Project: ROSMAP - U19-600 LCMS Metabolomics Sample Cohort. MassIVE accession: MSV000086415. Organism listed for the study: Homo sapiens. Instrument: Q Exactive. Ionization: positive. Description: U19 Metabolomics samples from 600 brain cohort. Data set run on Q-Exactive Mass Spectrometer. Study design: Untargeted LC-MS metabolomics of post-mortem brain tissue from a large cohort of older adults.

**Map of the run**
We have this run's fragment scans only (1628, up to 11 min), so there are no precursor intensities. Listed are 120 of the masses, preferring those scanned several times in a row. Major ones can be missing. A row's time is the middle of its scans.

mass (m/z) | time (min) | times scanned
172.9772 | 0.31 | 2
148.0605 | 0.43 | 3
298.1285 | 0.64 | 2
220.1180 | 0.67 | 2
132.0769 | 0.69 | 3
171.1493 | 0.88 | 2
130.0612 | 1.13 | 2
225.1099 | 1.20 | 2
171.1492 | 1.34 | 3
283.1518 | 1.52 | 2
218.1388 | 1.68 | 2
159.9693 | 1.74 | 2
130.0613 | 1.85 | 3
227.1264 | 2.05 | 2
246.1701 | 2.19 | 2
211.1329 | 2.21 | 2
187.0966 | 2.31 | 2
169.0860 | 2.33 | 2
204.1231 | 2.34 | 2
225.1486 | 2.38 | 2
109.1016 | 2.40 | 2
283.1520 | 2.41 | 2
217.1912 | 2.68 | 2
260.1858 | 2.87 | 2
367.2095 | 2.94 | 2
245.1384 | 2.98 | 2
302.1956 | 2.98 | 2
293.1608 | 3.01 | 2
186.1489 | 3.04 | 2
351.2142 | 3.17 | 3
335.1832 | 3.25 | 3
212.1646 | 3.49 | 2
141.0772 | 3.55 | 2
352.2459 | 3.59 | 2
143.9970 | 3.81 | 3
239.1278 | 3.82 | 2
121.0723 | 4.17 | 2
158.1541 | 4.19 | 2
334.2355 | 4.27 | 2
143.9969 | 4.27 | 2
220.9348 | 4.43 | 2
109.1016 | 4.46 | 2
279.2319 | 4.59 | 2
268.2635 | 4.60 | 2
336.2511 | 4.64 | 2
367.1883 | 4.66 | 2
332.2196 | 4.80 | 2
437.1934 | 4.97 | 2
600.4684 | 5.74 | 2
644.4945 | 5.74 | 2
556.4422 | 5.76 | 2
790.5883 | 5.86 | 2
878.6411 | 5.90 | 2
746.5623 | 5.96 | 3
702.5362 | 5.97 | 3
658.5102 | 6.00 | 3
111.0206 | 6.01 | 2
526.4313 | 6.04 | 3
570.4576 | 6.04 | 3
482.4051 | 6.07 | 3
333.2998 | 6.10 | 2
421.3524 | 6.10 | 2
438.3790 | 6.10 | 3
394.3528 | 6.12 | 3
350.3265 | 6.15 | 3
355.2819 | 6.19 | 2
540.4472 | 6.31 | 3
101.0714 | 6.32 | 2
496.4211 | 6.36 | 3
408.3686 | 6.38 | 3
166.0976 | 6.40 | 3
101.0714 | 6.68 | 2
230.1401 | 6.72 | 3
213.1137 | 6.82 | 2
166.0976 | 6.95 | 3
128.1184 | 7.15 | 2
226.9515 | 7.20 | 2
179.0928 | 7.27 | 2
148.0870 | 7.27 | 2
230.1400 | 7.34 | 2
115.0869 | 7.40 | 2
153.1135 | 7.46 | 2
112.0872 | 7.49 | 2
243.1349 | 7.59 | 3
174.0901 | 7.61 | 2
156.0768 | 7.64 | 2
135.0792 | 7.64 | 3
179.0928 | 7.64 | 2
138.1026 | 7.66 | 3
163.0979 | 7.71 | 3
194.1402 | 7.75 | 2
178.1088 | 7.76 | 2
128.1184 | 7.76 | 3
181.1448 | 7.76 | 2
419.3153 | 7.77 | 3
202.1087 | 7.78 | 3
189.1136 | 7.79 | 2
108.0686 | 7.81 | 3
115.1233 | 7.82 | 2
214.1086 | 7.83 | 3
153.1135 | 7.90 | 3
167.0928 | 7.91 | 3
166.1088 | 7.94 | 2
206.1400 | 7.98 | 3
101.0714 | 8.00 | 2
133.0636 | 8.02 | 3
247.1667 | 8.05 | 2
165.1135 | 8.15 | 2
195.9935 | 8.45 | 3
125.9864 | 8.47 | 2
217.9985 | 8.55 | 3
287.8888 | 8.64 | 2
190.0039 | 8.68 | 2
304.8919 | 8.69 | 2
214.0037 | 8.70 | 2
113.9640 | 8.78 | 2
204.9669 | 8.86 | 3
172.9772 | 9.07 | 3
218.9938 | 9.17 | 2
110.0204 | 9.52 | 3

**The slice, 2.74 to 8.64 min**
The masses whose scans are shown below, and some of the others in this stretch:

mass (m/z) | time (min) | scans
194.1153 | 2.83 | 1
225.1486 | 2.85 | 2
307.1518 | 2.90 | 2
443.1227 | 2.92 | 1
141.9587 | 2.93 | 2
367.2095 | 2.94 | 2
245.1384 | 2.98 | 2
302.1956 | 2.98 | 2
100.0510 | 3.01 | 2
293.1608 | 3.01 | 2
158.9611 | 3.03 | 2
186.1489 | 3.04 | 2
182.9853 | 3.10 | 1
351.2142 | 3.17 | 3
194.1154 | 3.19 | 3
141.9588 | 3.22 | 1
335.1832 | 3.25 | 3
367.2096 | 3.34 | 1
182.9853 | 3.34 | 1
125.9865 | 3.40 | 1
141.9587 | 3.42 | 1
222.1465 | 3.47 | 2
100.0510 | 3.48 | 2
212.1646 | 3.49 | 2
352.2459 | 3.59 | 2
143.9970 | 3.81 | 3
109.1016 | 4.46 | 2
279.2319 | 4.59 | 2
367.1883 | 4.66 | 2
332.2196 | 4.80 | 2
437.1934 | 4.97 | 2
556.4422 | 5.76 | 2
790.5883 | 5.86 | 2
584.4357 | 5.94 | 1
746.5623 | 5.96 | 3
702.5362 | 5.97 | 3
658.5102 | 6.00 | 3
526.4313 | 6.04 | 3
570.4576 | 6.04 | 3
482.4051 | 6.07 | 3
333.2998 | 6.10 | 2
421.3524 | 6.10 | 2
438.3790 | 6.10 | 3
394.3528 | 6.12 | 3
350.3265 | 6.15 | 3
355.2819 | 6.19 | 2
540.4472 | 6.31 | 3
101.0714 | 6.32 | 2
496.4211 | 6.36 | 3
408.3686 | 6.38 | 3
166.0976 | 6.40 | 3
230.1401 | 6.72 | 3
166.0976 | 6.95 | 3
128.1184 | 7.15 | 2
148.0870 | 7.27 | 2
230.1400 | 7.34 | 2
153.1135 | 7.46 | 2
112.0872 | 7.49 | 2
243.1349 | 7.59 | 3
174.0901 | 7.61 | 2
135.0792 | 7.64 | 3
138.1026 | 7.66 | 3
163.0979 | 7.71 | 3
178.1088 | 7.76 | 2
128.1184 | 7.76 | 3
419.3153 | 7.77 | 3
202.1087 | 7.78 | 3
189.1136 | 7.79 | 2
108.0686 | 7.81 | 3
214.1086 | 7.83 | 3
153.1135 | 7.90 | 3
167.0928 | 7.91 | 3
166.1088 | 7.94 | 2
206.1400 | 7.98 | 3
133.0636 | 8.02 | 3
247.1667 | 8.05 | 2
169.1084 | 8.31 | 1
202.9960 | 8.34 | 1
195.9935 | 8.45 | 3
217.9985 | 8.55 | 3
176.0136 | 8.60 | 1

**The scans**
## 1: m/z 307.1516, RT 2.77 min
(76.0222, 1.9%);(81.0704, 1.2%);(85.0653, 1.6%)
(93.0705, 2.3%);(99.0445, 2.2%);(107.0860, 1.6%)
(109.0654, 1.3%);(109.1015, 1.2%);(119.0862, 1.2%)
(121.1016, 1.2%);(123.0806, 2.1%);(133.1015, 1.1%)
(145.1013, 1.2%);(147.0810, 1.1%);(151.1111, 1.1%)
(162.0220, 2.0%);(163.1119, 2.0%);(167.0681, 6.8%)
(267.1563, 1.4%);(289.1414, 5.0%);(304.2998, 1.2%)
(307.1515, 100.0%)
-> Ion C15H24NaO5+, likely [M+Na]+ of C15H24O5; structure open.
Peak assignments:
  m/z 81.0704 C6H9+
  m/z 85.0653 C5H9O+
  m/z 93.0705 C7H9+
  m/z 99.0445 C5H7O2+
  m/z 107.0860 C8H11+
  m/z 109.0654 C7H9O+ (C8H15NaO4 lost)
  m/z 109.1015 C8H13+ (C7H11NaO5 lost)
  m/z 119.0862 C9H11+ (C6H13NaO5 lost)
  m/z 121.1016 C9H13+ (C6H11NaO5 lost)
  m/z 123.0806 C8H11O+ (C7H13NaO4 lost)
  m/z 133.1015 C10H13+ (C5H11NaO5 lost)
  m/z 145.1013 C11H13+
  m/z 147.0810 C10H11O+
  m/z 163.1119 C11H15O+ (C4H9NaO4 lost)
  m/z 167.0681 C7H12NaO3+ (C8H12O2 lost)
  m/z 289.1414 C15H22NaO4+ (H2O lost)
  m/z 307.1515 precursor
Candidates for C15H24O5 [M+Na]+, with the chance of each:
  12% Dihydroartemisinin, CC1CCC2C(C)C(O)OC3OC4(C)CCC1C32OO4
  3% CC1(C)CCCC2(C)C1C(O)C=C(CO)C2(O)C(=O)O
  85% something else

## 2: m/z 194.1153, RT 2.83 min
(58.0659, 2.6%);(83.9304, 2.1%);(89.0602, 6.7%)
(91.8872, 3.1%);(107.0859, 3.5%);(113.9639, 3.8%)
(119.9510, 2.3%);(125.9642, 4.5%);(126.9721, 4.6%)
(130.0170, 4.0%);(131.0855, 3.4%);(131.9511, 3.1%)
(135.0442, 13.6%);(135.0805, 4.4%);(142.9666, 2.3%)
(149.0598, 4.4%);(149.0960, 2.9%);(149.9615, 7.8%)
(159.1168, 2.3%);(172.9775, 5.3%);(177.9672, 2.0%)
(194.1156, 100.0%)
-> Reads as inorganic or metal-containing ion. A better scan would help confirm this.

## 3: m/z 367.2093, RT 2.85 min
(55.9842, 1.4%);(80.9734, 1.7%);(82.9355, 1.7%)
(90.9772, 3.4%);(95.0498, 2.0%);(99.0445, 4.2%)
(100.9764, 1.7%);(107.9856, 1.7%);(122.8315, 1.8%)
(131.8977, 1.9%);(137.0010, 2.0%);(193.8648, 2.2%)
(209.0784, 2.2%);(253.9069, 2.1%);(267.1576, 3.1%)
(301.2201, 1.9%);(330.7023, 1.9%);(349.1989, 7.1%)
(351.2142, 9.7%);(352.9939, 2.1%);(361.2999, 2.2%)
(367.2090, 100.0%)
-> Best ion formula, uncertain: C18H32NaO6+.

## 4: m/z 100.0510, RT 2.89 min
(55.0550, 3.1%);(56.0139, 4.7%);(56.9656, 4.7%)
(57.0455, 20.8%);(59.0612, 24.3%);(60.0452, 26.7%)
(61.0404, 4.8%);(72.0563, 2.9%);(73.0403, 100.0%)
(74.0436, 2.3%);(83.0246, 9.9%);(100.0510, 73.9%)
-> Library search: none. Formula: undetermined. Precursor loses HCN to 73.0403, HNCO to 57.0455. Fragments with one fitting formula: 83.0246 C3H3N2O+, 73.0403 C2H5N2O+.

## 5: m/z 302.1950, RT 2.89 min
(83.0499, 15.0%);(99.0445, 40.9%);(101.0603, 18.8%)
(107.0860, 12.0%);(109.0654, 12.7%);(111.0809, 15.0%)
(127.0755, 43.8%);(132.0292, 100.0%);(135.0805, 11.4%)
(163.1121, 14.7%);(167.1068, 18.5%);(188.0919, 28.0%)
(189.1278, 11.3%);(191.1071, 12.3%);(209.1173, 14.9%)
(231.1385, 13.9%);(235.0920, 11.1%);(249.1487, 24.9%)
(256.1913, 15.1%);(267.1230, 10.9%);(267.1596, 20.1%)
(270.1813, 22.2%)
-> Ion C15H28NO5+, likely [M+H]+ of C15H27NO5; structure open.
Peak assignments:
  m/z 83.0499 C5H7O+
  m/z 99.0445 C5H7O2+
  m/z 101.0603 C5H9O2+
  m/z 107.0860 C8H11+ (C7H17NO5 lost)
  m/z 109.0654 C7H9O+ (C8H19NO4 lost)
  m/z 111.0809 C7H11O+ (C8H17NO4 lost)
  m/z 127.0755 C7H11O2+ (C8H17NO3 lost)
  m/z 132.0292 C4H6NO4+ (C11H22O lost)
  m/z 135.0805 C9H11O+
  m/z 163.1121 C11H15O+
  m/z 167.1068 C10H15O2+ (C5H13NO3 lost)
  m/z 188.0919 C8H14NO4+ (C7H14O lost)
  m/z 189.1278 C13H17O+
  m/z 191.1071 C12H15O2+
  m/z 209.1173 C12H17O3+
  m/z 231.1385 C15H19O2+
  m/z 249.1487 C15H21O3+ (2 H2O + NH3 lost)
  m/z 256.1913 C14H26NO3+ (CH2O2 lost)
  m/z 267.1596 C15H23O4+ (H2O + NH3 lost)

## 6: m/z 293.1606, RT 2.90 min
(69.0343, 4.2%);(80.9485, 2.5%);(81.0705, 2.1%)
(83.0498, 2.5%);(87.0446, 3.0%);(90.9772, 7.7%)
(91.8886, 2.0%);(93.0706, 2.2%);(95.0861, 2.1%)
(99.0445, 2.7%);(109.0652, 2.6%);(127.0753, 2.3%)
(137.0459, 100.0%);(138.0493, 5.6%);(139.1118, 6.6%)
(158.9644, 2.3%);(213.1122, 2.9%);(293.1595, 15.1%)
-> Best ion formula, uncertain: C14H21N4O3+. The call may need more than this one scan.
Peak assignments:
  m/z 69.0343 C4H5O+
  m/z 137.0459 C5H5N4O+ (C9H16O2 lost)
  m/z 139.1118 C9H15O+ (C5H6N4O2 lost)
  m/z 293.1595 precursor

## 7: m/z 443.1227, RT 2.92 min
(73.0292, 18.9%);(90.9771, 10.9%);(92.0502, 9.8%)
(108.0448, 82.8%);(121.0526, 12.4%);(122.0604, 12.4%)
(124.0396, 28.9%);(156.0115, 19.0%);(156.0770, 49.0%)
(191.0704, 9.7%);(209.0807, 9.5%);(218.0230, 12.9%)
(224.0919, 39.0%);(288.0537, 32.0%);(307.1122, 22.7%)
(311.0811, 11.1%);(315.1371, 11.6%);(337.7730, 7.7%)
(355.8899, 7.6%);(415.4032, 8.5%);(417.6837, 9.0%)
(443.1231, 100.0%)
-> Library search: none. Ranked ion formulas (unconfirmed): C17H23N4O8S+ 0.09. Precursor loses C5H8O4 to 311.0811. Fragments with one fitting formula: 156.0770 C6H10N3O2+, 124.0396 C6H6NO2+, 122.0604 C7H8NO+, 108.0448 C6H6NO+, 92.0502 C6H6N+.

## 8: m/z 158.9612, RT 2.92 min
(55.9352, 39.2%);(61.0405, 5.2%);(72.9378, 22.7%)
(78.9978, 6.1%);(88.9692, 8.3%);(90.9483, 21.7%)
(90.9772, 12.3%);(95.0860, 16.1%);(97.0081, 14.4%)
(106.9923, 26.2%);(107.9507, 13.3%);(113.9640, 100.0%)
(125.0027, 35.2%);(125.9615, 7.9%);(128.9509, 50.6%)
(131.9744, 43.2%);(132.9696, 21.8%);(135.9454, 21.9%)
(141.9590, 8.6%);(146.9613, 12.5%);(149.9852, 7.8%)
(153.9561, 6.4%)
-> Reads as inorganic or metal-containing ion.

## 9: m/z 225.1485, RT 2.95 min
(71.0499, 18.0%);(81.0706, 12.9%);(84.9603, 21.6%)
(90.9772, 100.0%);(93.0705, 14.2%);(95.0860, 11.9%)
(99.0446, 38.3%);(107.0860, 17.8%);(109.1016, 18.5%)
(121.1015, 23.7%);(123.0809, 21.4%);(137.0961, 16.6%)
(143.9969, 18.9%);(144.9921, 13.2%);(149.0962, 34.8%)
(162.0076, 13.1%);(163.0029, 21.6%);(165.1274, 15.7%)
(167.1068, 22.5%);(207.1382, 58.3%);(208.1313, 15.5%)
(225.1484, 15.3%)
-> Ion C13H21O3+, likely [M+H]+ of C13H20O3; structure open.
Peak assignments:
  m/z 71.0499 C4H7O+ (C9H14O2 lost)
  m/z 81.0706 C6H9+ (C7H12O3 lost)
  m/z 93.0705 C7H9+ (C6H12O3 lost)
  m/z 95.0860 C7H11+ (C6H10O3 lost)
  m/z 99.0446 C5H7O2+ (C8H14O lost)
  m/z 107.0860 C8H11+ (C5H10O3 lost)
  m/z 109.1016 C8H13+ (C5H8O3 lost)
  m/z 121.1015 C9H13+ (C4H8O3 lost)
  m/z 123.0809 C8H11O+ (C5H10O2 lost)
  m/z 137.0961 C9H13O+ (C4H8O2 lost)
  m/z 149.0962 C10H13O+ (C3H8O2 lost)
  m/z 165.1274 C11H17O+ (C2H4O2 lost)
  m/z 167.1068 C10H15O2+ (C3H6O lost)
  m/z 207.1382 C13H19O2+ (H2O lost)
  m/z 225.1484 precursor

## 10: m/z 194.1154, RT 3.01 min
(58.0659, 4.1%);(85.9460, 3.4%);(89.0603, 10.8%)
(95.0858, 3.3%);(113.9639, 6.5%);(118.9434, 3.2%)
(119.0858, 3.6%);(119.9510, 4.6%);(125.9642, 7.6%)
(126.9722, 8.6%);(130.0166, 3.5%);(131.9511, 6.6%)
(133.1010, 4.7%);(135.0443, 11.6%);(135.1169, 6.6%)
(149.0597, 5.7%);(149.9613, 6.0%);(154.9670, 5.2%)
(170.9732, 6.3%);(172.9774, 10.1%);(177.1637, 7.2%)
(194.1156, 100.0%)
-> Reads as inorganic or metal-containing ion. A better scan would help confirm this.

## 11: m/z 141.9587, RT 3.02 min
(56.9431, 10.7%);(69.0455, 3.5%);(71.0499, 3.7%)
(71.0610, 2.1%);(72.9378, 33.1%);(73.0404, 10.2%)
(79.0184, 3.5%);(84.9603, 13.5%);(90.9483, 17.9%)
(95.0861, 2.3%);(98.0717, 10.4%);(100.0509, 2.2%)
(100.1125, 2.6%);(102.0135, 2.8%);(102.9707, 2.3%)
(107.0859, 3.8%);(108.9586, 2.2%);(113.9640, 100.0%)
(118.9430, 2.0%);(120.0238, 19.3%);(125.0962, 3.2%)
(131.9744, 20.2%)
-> Likely iron adduct ion: FeC3H4NO2+.

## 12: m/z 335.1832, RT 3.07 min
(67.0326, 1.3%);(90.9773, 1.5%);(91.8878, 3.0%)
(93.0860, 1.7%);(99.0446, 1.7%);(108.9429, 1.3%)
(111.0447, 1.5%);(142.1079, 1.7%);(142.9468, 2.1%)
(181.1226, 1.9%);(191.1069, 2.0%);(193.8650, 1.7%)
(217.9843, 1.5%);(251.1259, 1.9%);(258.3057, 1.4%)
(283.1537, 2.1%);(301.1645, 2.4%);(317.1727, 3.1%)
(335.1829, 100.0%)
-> Best ion formula, uncertain: C17H28NaO5+. A better scan would help confirm this.

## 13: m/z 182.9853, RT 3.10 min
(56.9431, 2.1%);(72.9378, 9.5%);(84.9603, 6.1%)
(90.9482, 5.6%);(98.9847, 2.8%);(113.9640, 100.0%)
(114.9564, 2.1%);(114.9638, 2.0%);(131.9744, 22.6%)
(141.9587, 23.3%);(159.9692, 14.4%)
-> Reads as inorganic or metal-containing ion.

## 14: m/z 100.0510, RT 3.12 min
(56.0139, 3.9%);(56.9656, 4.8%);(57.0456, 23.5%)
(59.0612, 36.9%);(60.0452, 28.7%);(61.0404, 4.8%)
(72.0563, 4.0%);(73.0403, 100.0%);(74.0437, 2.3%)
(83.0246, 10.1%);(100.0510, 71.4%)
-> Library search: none. Formula: undetermined. Precursor loses NH3 to 83.0246, HCN to 73.0403, HNCO to 57.0456. Fragments with one fitting formula: 83.0246 C3H3N2O+, 73.0403 C2H5N2O+.

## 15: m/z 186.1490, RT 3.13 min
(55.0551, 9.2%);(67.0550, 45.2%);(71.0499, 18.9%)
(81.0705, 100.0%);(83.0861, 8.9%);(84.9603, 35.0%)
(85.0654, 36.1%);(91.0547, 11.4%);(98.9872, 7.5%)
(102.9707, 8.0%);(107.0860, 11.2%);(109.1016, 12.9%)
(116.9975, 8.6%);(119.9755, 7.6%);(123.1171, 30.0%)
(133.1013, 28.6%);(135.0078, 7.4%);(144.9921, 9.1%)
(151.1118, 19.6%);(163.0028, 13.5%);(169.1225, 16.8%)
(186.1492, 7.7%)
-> Ion C10H20NO2+, likely [M+NH4]+ of C10H16O2; structure open.
Peak assignments:
  m/z 55.0551 C4H7+ (C6H13NO2 lost)
  m/z 67.0550 C5H7+ (C5H13NO2 lost)
  m/z 71.0499 C4H7O+ (C6H13NO lost)
  m/z 81.0705 C6H9+ (C4H11NO2 lost)
  m/z 83.0861 C6H11+ (C4H9NO2 lost)
  m/z 85.0654 C5H9O+ (C5H11NO lost)
  m/z 91.0547 C7H7+
  m/z 107.0860 C8H11+
  m/z 109.1016 C8H13+ (C2H7NO2 lost)
  m/z 123.1171 C9H15+ (CH5NO2 lost)
  m/z 133.1013 C10H13+ (2 H2O + NH3 lost)
  m/z 151.1118 C10H15O+ (H2O + NH3 lost)
  m/z 169.1225 C10H17O2+ (NH3 lost)
  m/z 186.1492 precursor

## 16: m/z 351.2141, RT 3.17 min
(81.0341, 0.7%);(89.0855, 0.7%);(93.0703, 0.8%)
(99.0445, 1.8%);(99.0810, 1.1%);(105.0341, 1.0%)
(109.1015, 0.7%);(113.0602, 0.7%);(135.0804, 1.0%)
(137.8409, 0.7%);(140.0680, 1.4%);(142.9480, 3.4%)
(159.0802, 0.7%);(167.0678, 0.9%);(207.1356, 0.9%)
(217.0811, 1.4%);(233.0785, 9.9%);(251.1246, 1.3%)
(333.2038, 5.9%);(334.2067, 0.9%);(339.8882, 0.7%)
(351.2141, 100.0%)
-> Best ion formula, uncertain: C18H32NaO5+. A better scan would help confirm this.

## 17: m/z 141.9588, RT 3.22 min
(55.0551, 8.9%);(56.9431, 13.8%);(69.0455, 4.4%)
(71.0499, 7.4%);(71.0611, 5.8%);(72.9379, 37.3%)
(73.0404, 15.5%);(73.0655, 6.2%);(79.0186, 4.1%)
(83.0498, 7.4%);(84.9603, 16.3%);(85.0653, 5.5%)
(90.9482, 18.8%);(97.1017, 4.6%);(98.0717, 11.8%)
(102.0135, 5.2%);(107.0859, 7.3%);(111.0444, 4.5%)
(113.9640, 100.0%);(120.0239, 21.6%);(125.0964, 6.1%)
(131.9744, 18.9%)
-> Likely iron adduct ion: FeC3H4NO2+.

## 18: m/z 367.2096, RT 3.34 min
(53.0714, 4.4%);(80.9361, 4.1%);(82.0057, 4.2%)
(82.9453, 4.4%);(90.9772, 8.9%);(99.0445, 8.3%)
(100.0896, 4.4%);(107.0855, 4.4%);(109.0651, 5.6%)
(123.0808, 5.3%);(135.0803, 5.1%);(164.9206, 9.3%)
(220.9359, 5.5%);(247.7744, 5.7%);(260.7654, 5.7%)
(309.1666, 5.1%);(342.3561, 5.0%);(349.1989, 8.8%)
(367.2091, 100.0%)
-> Best ion formula, uncertain: C18H32NaO6+. A better scan would help confirm this.

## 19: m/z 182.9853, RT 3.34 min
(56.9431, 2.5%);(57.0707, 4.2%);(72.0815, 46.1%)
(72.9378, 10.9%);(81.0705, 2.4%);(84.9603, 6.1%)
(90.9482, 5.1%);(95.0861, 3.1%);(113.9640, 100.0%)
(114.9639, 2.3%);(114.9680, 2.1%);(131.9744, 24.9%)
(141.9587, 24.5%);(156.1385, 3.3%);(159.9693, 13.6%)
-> Likely iron adduct ion: FeC5H7N2O2+.

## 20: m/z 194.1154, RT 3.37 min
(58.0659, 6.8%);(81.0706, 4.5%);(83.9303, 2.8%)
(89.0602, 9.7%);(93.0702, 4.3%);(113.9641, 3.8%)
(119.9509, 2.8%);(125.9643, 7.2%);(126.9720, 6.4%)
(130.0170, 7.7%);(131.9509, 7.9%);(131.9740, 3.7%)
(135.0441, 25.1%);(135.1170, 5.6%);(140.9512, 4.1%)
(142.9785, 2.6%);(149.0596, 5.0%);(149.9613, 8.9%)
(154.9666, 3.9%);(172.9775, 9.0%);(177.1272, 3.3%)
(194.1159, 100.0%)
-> Reads as inorganic or metal-containing ion. A better scan would help confirm this.

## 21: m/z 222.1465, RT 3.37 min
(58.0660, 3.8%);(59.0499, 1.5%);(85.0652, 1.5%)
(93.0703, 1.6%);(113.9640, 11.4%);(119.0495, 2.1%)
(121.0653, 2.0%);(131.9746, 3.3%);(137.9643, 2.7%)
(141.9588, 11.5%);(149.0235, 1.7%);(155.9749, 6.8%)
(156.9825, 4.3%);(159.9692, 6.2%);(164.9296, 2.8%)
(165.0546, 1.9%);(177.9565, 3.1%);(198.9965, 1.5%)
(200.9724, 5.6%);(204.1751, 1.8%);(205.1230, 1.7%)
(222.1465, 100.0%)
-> The ion is C11H21NNaO2+. Another ion of the same compound would help confirm this.

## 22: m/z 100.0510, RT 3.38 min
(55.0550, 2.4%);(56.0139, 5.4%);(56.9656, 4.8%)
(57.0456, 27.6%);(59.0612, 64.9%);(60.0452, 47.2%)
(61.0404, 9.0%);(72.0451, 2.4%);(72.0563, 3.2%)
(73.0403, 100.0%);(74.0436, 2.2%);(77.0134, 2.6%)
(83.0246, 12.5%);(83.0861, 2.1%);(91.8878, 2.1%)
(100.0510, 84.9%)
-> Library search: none. Formula: undetermined. Precursor loses NH3 to 83.0246, HCN to 73.0403, HNCO to 57.0456. Fragments with one fitting formula: 83.0246 C3H3N2O+, 73.0403 C2H5N2O+.

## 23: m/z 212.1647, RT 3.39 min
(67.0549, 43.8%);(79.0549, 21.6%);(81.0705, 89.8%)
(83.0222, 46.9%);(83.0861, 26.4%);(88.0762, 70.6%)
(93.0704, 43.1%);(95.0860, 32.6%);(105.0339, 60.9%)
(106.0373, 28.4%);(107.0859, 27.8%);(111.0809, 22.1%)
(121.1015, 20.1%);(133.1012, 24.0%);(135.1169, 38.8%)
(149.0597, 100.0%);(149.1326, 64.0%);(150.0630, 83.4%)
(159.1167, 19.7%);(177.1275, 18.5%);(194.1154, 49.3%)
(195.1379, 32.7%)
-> The ion is C12H22NO2+.
Peak assignments:
  m/z 67.0549 C5H7+ (C7H15NO2 lost)
  m/z 79.0549 C6H7+ (C6H15NO2 lost)
  m/z 81.0705 C6H9+ (C6H13NO2 lost)
  m/z 83.0861 C6H11+ (C6H11NO2 lost)
  m/z 93.0704 C7H9+ (C5H13NO2 lost)
  m/z 95.0860 C7H11+ (C5H11NO2 lost)
  m/z 105.0339 C7H5O+
  m/z 107.0859 C8H11+ (C4H11NO2 lost)
  m/z 111.0809 C7H11O+ (C5H11NO lost)
  m/z 121.1015 C9H13+ (C3H9NO2 lost)
  m/z 133.1012 C10H13+
  m/z 135.1169 C10H15+ (C2H7NO2 lost)
  m/z 149.1326 C11H17+ (CH5NO2 lost)
  m/z 159.1167 C12H15+ (2 H2O + NH3 lost)
  m/z 177.1275 C12H17O+ (H2O + NH3 lost)
  m/z 195.1379 C12H19O2+ (NH3 lost)

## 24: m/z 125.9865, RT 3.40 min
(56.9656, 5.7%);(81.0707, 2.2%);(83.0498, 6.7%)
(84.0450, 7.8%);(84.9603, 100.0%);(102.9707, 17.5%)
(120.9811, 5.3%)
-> Likely calcium adduct ion: CaC3H4NO2+.

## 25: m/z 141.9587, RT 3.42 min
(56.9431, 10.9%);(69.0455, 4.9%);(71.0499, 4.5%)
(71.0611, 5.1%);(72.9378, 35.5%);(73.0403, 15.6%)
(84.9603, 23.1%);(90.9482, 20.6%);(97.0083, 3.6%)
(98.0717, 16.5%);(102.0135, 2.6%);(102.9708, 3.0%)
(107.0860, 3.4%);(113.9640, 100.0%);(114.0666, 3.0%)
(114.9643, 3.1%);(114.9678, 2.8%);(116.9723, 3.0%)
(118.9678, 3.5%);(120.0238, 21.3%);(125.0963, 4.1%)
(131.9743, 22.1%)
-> Likely iron adduct ion: FeC3H4NO2+.

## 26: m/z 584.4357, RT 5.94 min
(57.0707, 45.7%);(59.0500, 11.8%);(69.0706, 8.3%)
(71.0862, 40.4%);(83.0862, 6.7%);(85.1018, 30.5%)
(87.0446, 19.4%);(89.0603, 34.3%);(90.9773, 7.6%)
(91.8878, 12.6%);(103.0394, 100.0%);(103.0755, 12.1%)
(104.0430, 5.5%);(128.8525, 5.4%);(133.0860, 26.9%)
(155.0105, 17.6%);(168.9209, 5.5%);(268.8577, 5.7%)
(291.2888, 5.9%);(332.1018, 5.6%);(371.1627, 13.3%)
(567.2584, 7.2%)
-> Tentatively CCCCCCCCCCCCCOCCOCCOCCOCCOCCOCCOCCOCC(=O)O or a related isomer (C29H58O10, [M+NH4]+).
Peak assignments:
  m/z 57.0707 C4H9+
  m/z 59.0500 C3H7O+
  m/z 69.0706 C5H9+
  m/z 71.0862 C5H11+
  m/z 83.0862 C6H11+
  m/z 85.1018 C6H13+
  m/z 87.0446 C4H7O2+
  m/z 89.0603 C4H9O2+
  m/z 103.0394 C4H7O3+
  m/z 103.0755 C5H11O2+
  m/z 133.0860 C6H13O3+
Candidates for C29H58O10 [M+NH4]+, with the chance of each:
  41% CCCCCCCCCCCCCOCCOCCOCCOCCOCCOCCOCCOCC(=O)O
  5% CCCCCCCCCCCCOCCOCCOCCOCCOCCOCCOCCOCC(=O)OC
  4% CCCCCCCCCOCCOCCOCCOCCOCCOCCOCCOCC(=O)OC(C)(C)C (in silico)
  50% something else

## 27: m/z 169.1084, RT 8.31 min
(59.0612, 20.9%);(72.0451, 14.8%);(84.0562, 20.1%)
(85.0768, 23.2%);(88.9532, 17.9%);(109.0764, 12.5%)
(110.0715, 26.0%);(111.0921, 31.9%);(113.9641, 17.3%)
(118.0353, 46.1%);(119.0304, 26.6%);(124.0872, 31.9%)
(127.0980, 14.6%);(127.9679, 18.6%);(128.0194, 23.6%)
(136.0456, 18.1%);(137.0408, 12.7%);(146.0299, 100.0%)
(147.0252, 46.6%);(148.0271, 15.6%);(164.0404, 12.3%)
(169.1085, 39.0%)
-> Best ion formula, uncertain: C7H13N4O+. A better scan would help confirm this. Some main peaks are unassigned, so the spectrum may be mixed.

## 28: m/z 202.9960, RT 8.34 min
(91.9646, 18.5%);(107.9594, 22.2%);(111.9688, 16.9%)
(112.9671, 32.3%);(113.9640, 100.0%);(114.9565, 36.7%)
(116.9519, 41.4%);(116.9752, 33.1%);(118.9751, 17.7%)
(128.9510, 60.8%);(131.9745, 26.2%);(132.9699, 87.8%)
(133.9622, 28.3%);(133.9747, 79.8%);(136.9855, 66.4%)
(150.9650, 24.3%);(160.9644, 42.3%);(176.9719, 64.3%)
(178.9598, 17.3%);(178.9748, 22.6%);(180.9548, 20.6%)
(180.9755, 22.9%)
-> Reads as inorganic or metal-containing ion.

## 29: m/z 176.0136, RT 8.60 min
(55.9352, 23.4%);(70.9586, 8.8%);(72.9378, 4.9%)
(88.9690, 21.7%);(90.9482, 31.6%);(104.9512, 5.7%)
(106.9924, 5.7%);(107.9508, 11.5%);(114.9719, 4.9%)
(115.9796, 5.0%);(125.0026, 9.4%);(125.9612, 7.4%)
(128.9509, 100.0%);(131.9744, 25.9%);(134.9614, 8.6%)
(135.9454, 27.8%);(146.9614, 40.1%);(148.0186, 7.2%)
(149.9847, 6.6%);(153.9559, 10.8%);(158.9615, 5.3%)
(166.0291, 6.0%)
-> Reads as inorganic or metal-containing ion.

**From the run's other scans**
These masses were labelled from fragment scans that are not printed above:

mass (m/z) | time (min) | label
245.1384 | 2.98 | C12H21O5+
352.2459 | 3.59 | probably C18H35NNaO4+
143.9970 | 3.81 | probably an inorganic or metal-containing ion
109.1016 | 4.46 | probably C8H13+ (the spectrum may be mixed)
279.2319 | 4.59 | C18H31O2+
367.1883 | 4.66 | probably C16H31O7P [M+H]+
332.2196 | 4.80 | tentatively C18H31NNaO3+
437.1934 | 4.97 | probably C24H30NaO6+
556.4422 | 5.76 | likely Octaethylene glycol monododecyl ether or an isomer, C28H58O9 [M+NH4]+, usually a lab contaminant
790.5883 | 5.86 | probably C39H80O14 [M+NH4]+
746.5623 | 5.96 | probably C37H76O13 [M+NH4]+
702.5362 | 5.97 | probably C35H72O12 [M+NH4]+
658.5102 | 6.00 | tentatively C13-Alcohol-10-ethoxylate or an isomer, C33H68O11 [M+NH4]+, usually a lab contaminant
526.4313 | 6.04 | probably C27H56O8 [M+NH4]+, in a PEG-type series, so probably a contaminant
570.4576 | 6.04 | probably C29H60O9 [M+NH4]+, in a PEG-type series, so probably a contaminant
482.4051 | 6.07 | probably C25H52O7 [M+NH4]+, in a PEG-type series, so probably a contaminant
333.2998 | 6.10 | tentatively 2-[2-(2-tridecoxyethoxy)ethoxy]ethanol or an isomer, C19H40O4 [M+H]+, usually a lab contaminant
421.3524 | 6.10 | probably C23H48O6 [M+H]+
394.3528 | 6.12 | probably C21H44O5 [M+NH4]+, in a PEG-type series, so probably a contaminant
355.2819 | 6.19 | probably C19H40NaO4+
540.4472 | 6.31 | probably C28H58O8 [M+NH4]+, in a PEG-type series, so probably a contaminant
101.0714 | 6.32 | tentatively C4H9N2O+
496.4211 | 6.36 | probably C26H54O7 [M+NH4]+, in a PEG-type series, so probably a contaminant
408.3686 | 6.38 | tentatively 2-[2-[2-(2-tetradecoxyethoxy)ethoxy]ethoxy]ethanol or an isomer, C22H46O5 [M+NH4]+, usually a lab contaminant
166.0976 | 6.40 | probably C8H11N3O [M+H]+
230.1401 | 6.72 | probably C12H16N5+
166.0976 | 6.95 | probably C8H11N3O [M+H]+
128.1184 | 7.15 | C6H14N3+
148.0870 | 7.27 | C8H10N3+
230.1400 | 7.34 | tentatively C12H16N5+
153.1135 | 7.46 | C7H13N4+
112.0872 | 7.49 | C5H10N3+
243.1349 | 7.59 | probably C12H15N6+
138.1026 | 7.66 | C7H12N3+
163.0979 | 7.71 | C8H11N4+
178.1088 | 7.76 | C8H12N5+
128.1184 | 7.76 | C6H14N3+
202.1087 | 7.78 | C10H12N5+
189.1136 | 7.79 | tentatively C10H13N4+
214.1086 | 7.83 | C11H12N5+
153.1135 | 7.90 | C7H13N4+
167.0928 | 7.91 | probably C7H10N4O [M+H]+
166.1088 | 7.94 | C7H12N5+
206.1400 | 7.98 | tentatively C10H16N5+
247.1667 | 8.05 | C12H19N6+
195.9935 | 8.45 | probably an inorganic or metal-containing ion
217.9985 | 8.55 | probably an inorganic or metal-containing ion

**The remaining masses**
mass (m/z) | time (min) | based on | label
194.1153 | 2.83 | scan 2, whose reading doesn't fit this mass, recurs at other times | unlabelled (perhaps background, or a peak's tail)
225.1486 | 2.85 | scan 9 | probably C13H20O3 [M+H]+
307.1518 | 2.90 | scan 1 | probably C15H24O5 [M+Na]+
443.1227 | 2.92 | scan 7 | unlabelled
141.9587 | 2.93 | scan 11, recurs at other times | probably an iron adduct ion (perhaps background, or a peak's tail)
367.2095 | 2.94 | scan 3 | tentatively C18H32NaO6+
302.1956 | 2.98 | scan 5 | probably C15H27NO5 [M+H]+
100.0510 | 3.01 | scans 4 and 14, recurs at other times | unlabelled (perhaps background, or a peak's tail)
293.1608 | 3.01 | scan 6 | tentatively C14H21N4O3+
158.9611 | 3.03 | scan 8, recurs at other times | probably an inorganic or metal-containing ion (perhaps background, or a peak's tail)
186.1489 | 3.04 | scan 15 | probably C10H16O2 [M+NH4]+
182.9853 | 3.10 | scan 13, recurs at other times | probably an inorganic or metal-containing ion (perhaps background, or a peak's tail)
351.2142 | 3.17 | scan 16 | tentatively C18H32NaO5+
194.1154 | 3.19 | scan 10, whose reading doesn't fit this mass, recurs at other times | unlabelled (perhaps background, or a peak's tail)
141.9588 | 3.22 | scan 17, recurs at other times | probably an iron adduct ion (perhaps background, or a peak's tail)
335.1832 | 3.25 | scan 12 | tentatively C17H28NaO5+
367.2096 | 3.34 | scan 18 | tentatively C18H32NaO6+
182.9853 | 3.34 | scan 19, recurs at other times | probably an iron adduct ion (perhaps background, or a peak's tail)
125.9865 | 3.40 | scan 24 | probably a calcium adduct ion
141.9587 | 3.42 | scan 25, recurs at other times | probably an iron adduct ion (perhaps background, or a peak's tail)
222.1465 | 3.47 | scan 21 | probably C11H21NNaO2+
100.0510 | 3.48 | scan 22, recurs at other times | unlabelled (perhaps background, or a peak's tail)
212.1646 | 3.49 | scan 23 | C12H22NO2+
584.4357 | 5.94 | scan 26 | tentatively CCCCCCCCCCCCCOCCOCCOCCOCCOCCOCCOCCOCC(=O)O or an isomer, C29H58O10 [M+NH4]+, usually a lab contaminant
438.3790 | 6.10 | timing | probably [M+NH4]+ of the molecule that gives 421.3524 (C23H48O6)
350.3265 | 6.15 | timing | probably [M+NH4]+ of the molecule that gives 333.2998 (tentatively 2-[2-(2-tridecoxyethoxy)ethoxy]ethanol or an isomer), usually a lab contaminant
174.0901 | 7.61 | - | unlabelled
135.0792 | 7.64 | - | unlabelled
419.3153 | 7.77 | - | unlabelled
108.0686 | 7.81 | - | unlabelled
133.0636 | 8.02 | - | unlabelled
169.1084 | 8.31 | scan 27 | tentatively C7H13N4O+ (the spectrum may be mixed)
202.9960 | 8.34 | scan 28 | probably an inorganic or metal-containing ion
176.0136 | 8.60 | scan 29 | probably an inorganic or metal-containing ion

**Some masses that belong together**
- At 6.10 min, 2 masses probably come from one molecule, tentatively 2-[2-(2-tridecoxyethoxy)ethoxy]ethanol or an isomer (C19H40O4), usually a lab contaminant: 333.2998 [M+H]+ and 350.3265 [M+NH4]+.
- At 6.10 min, 2 masses probably come from one molecule, C23H48O6: 421.3524 [M+H]+ and 438.3790 [M+NH4]+.